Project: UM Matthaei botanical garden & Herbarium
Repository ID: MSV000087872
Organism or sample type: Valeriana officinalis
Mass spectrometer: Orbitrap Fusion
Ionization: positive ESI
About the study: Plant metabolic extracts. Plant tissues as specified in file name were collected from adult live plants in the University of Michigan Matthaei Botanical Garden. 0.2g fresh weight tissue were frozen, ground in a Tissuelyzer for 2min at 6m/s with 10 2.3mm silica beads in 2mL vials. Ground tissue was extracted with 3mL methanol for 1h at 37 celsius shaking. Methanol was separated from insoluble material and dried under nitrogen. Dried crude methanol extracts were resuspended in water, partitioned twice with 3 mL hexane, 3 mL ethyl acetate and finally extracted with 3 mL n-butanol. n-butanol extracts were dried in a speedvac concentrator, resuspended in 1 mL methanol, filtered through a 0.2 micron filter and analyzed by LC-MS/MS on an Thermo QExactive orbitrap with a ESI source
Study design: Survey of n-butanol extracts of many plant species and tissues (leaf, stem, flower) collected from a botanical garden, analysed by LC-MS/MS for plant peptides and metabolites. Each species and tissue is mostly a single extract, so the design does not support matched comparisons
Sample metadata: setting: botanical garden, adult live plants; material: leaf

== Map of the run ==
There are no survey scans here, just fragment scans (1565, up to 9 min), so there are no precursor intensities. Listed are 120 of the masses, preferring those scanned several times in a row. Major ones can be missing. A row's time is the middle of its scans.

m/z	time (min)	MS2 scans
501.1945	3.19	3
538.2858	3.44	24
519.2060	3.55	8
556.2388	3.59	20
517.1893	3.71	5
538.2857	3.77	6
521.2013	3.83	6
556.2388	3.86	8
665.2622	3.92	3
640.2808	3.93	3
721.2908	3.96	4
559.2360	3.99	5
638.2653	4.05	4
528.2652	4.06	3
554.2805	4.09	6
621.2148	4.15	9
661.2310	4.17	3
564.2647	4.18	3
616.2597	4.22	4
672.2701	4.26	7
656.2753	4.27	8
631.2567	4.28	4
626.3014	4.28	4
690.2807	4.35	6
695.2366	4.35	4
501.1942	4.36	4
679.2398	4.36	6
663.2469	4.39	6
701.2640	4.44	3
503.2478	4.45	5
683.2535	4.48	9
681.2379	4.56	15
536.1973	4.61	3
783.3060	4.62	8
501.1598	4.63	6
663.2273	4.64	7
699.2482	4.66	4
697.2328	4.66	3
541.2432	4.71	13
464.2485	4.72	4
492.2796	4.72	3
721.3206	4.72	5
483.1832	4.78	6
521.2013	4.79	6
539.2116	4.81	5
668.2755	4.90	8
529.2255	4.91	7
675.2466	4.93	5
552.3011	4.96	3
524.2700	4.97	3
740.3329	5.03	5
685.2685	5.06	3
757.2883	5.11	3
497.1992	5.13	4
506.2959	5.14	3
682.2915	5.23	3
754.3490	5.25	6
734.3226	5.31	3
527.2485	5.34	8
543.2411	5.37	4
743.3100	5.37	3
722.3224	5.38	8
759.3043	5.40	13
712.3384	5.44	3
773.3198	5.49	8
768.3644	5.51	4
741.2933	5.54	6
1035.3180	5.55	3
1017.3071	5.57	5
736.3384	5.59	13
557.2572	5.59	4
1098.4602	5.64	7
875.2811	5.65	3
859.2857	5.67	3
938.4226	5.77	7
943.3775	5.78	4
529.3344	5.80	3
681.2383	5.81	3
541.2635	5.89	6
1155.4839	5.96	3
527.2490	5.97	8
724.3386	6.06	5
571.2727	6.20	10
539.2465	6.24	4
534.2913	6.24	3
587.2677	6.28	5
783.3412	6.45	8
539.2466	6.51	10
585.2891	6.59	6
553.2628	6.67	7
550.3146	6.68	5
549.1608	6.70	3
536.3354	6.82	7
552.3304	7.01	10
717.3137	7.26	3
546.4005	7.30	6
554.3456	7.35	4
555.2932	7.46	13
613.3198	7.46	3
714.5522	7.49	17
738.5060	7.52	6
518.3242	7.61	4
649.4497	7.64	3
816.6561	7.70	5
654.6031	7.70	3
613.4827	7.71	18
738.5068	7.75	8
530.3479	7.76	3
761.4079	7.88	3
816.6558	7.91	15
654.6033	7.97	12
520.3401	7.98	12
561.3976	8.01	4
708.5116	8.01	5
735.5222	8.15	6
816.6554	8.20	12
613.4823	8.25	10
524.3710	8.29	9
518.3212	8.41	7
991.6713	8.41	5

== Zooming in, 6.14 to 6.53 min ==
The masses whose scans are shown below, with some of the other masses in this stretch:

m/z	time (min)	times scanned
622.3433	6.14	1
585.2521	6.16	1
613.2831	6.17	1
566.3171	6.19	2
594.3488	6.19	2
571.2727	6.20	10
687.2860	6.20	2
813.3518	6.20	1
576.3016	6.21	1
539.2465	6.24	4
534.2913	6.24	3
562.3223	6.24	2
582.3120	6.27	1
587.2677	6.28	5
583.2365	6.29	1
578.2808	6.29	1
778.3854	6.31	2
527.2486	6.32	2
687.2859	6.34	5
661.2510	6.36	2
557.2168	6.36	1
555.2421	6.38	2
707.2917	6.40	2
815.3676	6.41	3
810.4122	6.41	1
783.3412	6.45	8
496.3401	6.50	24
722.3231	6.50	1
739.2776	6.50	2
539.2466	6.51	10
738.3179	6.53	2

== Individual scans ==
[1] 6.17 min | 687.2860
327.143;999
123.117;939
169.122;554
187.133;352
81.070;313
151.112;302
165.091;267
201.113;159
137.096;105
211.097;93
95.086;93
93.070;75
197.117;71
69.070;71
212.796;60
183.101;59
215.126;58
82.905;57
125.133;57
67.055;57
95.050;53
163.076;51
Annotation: Low-mass fragments fit 125.133 C9H17+, 123.117 C9H15+, 95.086 C7H11+, 95.050 C6H7O+, 93.070 C7H9+, 81.070 C6H9+, 69.070 C5H9+, 67.055 C5H7+.

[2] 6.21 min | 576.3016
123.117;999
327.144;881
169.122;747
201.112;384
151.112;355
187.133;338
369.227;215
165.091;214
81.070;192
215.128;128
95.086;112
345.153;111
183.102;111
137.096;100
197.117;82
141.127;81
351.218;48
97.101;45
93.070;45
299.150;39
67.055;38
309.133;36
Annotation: C27H46NO12+; most likely C27H42O12 as [M+NH4]+. No structure assigned.
Assigned peaks: 369.227 C20H33O6+; 351.218 C20H31O5+; 215.128 C11H19O4+; 201.112 C10H17O4+; 197.117 C11H17O3+; 187.133 C10H19O3+; 183.102 C10H15O3+; 169.122 C10H17O2+; 165.091 C10H13O2+; 151.112 C10H15O+; 141.127 C9H17O+; 137.096 C9H13O+; 123.117 C9H15+; 97.101 C7H13+; 95.086 C7H11+; 93.070 C7H9+; 81.070 C6H9+

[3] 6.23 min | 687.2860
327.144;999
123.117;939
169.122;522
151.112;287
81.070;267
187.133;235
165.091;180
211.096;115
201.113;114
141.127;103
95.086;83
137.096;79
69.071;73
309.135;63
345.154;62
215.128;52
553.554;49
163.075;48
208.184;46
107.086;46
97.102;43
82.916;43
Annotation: Low-mass fragments fit 123.117 C9H15+, 95.086 C7H11+, 81.070 C6H9+, 69.071 C5H9+.

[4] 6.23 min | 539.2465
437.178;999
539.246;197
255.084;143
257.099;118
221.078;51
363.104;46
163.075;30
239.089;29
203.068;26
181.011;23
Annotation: C25H40NaO11+; most likely C25H40O11 as [M+Na]+. No structure assigned.

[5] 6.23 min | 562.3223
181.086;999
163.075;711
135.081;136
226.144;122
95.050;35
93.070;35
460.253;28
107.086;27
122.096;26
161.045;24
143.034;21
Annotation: Tentative composition C27H48NO11+. This ion alone may not settle the call.
Assigned peaks: 181.086 C10H13O3+; 163.075 C10H11O2+; 135.081 C9H11O+

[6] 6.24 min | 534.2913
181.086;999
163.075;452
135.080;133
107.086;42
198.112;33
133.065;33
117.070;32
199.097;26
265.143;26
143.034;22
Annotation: Elutes with scan 4, and together they fit one molecule, C25H40O11, as [M+Na]+ there and [M+NH4]+ here. So this ion is probably C25H44NO11+.
Assigned peaks: 181.086 C10H13O3+; 163.075 C10H11O2+; 135.080 C9H11O+; 107.086 C8H11+

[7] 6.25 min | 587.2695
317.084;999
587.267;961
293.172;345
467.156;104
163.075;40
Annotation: C26H44NaO13+; most likely C26H44O13 as [M+Na]+. No structure assigned. This ion alone may not settle the call.
Assigned peaks: 587.267 C26H44NaO13+ precursor; 317.084 C11H18NaO9+; 293.172 C15H26NaO4+; 163.075 C10H11O2+

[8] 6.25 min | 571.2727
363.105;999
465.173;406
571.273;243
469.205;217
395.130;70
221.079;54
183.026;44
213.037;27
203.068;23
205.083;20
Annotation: Ranked ion formulas (unconfirmed): C31H38F3N4OS+, score 0.11.

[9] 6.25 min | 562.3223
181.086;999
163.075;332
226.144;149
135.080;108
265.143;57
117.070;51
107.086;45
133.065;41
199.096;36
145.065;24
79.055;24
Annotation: Tentative composition C27H48NO11+. This ion alone may not settle the call.
Assigned peaks: 226.144 C12H20NO3+; 181.086 C10H13O3+; 163.075 C10H11O2+; 135.080 C9H11O+; 133.065 C9H9O+; 117.070 C9H9+; 107.086 C8H11+

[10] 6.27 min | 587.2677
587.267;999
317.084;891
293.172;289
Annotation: The ion is C26H44NaO13+. This ion alone may not settle the call.

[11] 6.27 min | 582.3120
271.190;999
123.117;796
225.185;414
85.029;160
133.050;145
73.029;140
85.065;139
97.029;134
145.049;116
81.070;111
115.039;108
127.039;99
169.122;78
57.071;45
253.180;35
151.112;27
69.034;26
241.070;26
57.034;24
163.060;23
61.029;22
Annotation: Appears at about the same time as scan 7, and the two masses fit one molecule, C26H44O13, as [M+Na]+ there and [M+NH4]+ here. So this ion is probably C26H48NO13+.
Assigned peaks: 225.185 C14H25O2+; 169.122 C10H17O2+; 145.049 C6H9O4+; 133.050 C5H9O4+; 127.039 C6H7O3+; 123.117 C9H15+; 115.039 C5H7O3+; 97.029 C5H5O2+; 85.065 C5H9O+; 85.029 C4H5O2+; 81.070 C6H9+; 73.029 C3H5O2+; 57.071 C4H9+

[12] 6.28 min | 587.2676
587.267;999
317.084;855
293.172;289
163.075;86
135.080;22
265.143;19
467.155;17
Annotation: The ion is C26H44NaO13+. This ion alone may not settle the call.

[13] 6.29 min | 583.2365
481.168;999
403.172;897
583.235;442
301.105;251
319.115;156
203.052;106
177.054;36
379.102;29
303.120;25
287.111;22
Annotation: C26H40NaO13+; most likely C26H40O13 as [M+Na]+. No structure assigned. Class: Prenol lipids.
Assigned peaks: 583.235 C26H40NaO13+ precursor; 481.168 C21H30NaO11+; 319.115 C15H20NaO6+; 301.105 C15H18NaO5+

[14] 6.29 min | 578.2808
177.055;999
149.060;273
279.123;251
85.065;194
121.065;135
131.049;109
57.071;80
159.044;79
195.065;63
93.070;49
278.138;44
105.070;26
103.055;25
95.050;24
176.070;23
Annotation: Elutes with scan 13, and the two masses fit one molecule, C26H40O13, as [M+Na]+ there and [M+NH4]+ here. The ion is then C26H44NO13+.
Assigned peaks: 279.123 C15H19O5+; 195.065 C10H11O4+; 177.055 C10H9O3+; 159.044 C10H7O2+; 149.060 C9H9O2+; 131.049 C9H7O+; 121.065 C8H9O+; 93.070 C7H9+; 85.065 C5H9O+; 57.071 C4H9+

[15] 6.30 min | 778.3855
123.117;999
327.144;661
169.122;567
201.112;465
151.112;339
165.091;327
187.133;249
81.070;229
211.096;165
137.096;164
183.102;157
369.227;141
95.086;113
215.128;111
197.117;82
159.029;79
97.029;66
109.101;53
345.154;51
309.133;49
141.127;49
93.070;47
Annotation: Tentative composition C36H60NO17+.
Assigned peaks: 345.154 C16H25O8+; 215.128 C11H19O4+; 211.096 C11H15O4+; 201.112 C10H17O4+; 197.117 C11H17O3+; 187.133 C10H19O3+; 183.102 C10H15O3+; 169.122 C10H17O2+; 165.091 C10H13O2+; 159.029 C6H7O5+; 151.112 C10H15O+; 141.127 C9H17O+; 137.096 C9H13O+; 123.117 C9H15+; 109.101 C8H13+; 97.029 C5H5O2+; 95.086 C7H11+; 93.070 C7H9+; 81.070 C6H9+

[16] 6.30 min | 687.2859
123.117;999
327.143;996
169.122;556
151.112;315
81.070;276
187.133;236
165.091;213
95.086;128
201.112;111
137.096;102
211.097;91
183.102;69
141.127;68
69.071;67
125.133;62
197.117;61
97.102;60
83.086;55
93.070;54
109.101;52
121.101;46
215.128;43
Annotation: Low-mass fragments fit 125.133 C9H17+, 123.117 C9H15+, 109.101 C8H13+, 97.102 C7H13+, 95.086 C7H11+, 93.070 C7H9+, 83.086 C6H11+, 81.070 C6H9+, 69.071 C5H9+.

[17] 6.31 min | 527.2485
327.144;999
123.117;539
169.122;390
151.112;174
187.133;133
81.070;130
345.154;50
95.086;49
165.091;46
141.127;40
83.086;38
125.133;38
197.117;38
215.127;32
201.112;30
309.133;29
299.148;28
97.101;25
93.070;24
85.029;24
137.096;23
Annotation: Tentative composition C26H39O11+.
Assigned peaks: 187.133 C10H19O3+; 169.122 C10H17O2+; 165.091 C10H13O2+; 151.112 C10H15O+; 123.117 C9H15+; 95.086 C7H11+; 81.070 C6H9+

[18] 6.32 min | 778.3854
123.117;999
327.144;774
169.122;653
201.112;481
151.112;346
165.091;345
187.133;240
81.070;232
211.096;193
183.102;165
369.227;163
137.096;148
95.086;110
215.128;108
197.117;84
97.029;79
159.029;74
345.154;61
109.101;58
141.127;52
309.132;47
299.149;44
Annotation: Tentative composition C36H60NO17+.
Assigned peaks: 327.144 C16H23O7+; 299.149 C15H23O6+; 215.128 C11H19O4+; 211.096 C11H15O4+; 201.112 C10H17O4+; 197.117 C11H17O3+; 187.133 C10H19O3+; 183.102 C10H15O3+; 169.122 C10H17O2+; 165.091 C10H13O2+; 159.029 C6H7O5+; 151.112 C10H15O+; 141.127 C9H17O+; 137.096 C9H13O+; 123.117 C9H15+; 109.101 C8H13+; 97.029 C5H5O2+; 95.086 C7H11+; 81.070 C6H9+

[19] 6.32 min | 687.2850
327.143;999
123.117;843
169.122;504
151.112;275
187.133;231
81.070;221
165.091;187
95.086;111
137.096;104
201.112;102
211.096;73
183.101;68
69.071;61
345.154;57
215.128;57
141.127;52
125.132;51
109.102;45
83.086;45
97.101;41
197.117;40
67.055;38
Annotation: Low-mass fragments fit 125.132 C9H17+, 123.117 C9H15+, 95.086 C7H11+, 81.070 C6H9+, 69.071 C5H9+.

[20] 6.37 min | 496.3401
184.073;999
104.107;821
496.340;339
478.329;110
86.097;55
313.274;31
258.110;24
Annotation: Fragments are those of a lysophosphatidylcholine. Mass fits LPC 16:0, C24H50NO7P, as [M+H]+.
Assigned peaks: 496.340 C24H51NO7P+ precursor; 184.073 C5H15NO4P+; 104.107 C5H14NO+; 86.097 C5H12N+

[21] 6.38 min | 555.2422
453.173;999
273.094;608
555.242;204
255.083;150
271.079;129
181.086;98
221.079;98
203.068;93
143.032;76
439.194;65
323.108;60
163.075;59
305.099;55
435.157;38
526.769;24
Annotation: C25H40NaO12+; most likely C25H40O12 as [M+Na]+. No structure assigned. Class: Prenol lipids.
Assigned peaks: 555.242 C25H40NaO12+ precursor; 453.173 C20H30NaO10+; 439.194 C20H32NaO9+; 221.079 C10H14NaO4+; 181.086 C10H13O3+; 163.075 C10H11O2+; 143.032 C4H8NaO4+

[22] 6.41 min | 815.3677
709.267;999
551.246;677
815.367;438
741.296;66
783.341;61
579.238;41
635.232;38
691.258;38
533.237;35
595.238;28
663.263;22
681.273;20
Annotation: Tentative composition C39H59O18+. This ion alone may not settle the call.

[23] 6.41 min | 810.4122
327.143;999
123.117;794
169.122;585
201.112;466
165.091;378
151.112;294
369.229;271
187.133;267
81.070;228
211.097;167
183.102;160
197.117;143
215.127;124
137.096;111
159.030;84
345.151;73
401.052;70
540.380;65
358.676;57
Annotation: Low-mass fragments fit 159.030 C6H7O5+, 123.117 C9H15+, 81.070 C6H9+.

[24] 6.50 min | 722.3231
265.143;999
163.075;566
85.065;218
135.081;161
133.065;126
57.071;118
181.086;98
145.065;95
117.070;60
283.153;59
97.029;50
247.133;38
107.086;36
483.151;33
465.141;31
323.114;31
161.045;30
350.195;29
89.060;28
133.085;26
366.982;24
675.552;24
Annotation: Tentative composition C32H52NO17+.
Assigned peaks: 181.086 C10H13O3+; 163.075 C10H11O2+; 145.065 C10H9O+; 135.081 C9H11O+; 133.065 C9H9O+; 117.070 C9H9+; 97.029 C5H5O2+; 85.065 C5H9O+; 57.071 C4H9+

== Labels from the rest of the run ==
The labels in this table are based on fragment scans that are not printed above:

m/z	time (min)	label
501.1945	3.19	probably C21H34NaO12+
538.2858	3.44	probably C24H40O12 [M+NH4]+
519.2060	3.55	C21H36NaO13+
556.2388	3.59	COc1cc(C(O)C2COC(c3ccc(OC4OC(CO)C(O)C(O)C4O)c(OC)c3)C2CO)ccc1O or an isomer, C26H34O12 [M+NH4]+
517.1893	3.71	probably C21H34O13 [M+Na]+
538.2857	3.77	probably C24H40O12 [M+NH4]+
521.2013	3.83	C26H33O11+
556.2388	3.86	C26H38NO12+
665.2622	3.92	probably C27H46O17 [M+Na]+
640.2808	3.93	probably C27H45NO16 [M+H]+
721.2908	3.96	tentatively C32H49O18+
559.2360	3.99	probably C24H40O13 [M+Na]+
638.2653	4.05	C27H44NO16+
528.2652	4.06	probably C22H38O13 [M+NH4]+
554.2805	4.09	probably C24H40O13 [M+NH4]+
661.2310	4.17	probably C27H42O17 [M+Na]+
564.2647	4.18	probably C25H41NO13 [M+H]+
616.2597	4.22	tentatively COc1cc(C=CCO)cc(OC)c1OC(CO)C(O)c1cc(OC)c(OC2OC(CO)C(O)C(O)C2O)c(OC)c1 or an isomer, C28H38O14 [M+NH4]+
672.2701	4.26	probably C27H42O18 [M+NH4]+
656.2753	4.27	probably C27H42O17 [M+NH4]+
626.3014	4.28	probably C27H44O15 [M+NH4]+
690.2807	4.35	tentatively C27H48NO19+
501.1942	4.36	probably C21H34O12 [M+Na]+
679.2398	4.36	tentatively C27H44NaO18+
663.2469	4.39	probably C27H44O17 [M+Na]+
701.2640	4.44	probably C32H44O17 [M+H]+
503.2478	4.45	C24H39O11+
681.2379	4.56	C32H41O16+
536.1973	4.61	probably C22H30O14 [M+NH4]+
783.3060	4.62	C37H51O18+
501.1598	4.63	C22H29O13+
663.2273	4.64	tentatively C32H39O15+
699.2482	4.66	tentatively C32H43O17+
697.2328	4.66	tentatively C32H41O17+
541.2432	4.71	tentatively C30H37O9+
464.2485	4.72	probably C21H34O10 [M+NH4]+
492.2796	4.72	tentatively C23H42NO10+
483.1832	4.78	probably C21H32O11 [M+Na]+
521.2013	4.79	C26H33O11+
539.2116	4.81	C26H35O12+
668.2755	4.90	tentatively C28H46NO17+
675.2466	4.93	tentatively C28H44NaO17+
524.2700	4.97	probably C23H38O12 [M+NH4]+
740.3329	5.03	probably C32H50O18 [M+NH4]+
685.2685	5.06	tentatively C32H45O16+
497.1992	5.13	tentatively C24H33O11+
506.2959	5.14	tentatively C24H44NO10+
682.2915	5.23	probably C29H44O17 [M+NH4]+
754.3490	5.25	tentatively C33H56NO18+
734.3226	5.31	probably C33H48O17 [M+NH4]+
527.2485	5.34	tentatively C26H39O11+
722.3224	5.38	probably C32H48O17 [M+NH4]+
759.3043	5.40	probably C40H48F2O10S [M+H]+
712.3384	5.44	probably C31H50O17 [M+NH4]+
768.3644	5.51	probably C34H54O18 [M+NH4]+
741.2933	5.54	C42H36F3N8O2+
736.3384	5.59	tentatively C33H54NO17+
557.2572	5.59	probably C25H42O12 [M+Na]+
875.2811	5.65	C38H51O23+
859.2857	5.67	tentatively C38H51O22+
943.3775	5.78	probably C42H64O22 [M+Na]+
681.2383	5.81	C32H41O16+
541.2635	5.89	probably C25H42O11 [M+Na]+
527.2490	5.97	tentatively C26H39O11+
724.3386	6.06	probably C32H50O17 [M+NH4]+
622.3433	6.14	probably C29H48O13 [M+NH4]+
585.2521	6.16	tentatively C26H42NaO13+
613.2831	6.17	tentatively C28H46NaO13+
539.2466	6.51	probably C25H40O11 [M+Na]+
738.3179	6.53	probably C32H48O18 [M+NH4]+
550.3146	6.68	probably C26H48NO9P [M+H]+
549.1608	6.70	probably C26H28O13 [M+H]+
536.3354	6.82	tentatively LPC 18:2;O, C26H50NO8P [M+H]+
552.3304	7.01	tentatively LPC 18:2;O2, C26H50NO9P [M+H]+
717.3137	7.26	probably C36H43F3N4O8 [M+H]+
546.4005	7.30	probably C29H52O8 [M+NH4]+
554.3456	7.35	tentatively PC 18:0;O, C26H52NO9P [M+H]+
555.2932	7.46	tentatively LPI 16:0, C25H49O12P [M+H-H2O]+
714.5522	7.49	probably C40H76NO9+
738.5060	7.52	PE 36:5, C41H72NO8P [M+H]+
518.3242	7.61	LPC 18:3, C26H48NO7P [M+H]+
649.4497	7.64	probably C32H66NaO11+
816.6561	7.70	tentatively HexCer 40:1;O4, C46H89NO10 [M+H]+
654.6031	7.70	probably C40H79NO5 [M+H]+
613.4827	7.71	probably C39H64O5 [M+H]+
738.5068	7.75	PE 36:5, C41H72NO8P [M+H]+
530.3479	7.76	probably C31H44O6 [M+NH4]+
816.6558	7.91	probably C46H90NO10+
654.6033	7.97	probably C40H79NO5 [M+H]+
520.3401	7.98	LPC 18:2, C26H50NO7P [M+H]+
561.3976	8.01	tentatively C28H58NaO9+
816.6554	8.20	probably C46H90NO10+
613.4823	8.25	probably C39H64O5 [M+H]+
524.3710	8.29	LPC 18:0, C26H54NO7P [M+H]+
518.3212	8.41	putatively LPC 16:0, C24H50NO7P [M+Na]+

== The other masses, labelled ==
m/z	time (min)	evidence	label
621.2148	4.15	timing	probably [M+Na]+ of the molecule that gives 616.2597 (C28H38O14)
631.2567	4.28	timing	probably [M+Na]+ of the molecule that gives 626.3014 (C27H44O15)
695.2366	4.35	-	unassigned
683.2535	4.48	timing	probably [M+H-H2O]+ of the molecule that gives 701.2640 (C32H44O17)
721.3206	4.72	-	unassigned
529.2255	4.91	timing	probably [M+Na]+ of the molecule that gives 524.2700 (C23H38O12)
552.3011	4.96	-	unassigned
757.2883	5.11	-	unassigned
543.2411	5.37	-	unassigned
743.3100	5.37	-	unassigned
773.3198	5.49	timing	probably [M+Na]+ of the molecule that gives 768.3644 (C34H54O18)
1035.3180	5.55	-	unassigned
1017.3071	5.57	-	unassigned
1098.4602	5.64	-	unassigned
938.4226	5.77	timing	probably [M+NH4]+ of the molecule that gives 943.3775 (C42H64O22)
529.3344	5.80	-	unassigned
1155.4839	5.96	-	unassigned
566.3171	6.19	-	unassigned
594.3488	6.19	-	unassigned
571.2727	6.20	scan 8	unassigned
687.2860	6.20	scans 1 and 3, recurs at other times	unassigned (perhaps background, or a peak's tail)
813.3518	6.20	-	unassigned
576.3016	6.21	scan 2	probably C27H42O12 [M+NH4]+
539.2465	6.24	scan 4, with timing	probably [M+Na]+ of the molecule that gives 534.2913 (C25H40O11)
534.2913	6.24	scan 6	probably C25H40O11 [M+NH4]+
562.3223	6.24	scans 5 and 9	tentatively C27H48NO11+
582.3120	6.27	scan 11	probably C26H44O13 [M+NH4]+
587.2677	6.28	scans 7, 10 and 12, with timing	probably [M+Na]+ of the molecule that gives 582.3120 (C26H44O13)
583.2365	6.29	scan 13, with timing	probably [M+Na]+ of the molecule that gives 578.2808 (C26H40O13)
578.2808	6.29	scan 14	probably C26H40O13 [M+NH4]+
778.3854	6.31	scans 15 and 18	tentatively C36H60NO17+
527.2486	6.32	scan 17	tentatively C26H39O11+
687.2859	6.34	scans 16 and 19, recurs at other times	unassigned (perhaps background, or a peak's tail)
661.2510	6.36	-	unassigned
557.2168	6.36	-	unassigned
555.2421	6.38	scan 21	probably C25H40O12 [M+Na]+
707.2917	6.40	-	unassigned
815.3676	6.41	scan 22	tentatively C39H59O18+
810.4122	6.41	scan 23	unassigned
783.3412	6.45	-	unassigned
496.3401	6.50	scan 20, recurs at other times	LPC 16:0, C24H50NO7P [M+H]+ (perhaps background, or a peak's tail)
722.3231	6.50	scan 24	tentatively C32H52NO17+
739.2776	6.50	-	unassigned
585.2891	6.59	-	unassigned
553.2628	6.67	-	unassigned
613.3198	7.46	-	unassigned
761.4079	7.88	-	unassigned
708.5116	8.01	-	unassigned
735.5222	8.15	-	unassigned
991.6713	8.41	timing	probably [2M+H]+ of the molecule that gives 518.3212 (putatively LPC 16:0)

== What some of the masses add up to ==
- At 4.22 min, 2 masses probably come from one molecule, tentatively COc1cc(C=CCO)cc(OC)c1OC(CO)C(O)c1cc(OC)c(OC2OC(CO)C(O)C(O)C2O)c(OC)c1 or an isomer (C28H38O14): 616.2597 [M+NH4]+ and 621.2148 [M+Na]+.
- At 4.28 min, 2 masses probably come from one molecule, C27H44O15: 626.3014 [M+NH4]+ and 631.2567 [M+Na]+.
- At 4.44 min, 2 masses probably come from one molecule, C32H44O17: 701.2640 [M+H]+ and 683.2535 [M+H-H2O]+.
- At 4.97 min, 2 masses probably come from one molecule, C23H38O12: 524.2700 [M+NH4]+ and 529.2255 [M+Na]+.
- At 5.51 min, 2 masses probably come from one molecule, C34H54O18: 768.3644 [M+NH4]+ and 773.3198 [M+Na]+.
- At 5.78 min, 2 masses probably come from one molecule, C42H64O22: 943.3775 [M+Na]+ and 938.4226 [M+NH4]+.
- At 6.24 min, 2 masses probably come from one molecule, C25H40O11: 534.2913 [M+NH4]+ and 539.2465 [M+Na]+.
- At 6.27 min, 2 masses probably come from one molecule, C26H44O13: 582.3120 [M+NH4]+ and 587.2677 [M+Na]+.
- At 6.29 min, 2 masses probably come from one molecule, C26H40O13: 578.2808 [M+NH4]+ and 583.2365 [M+Na]+.
- At 8.41 min, 2 masses probably come from one molecule, putatively LPC 16:0 (C24H50NO7P): 518.3212 [M+Na]+ and 991.6713 [2M+H]+.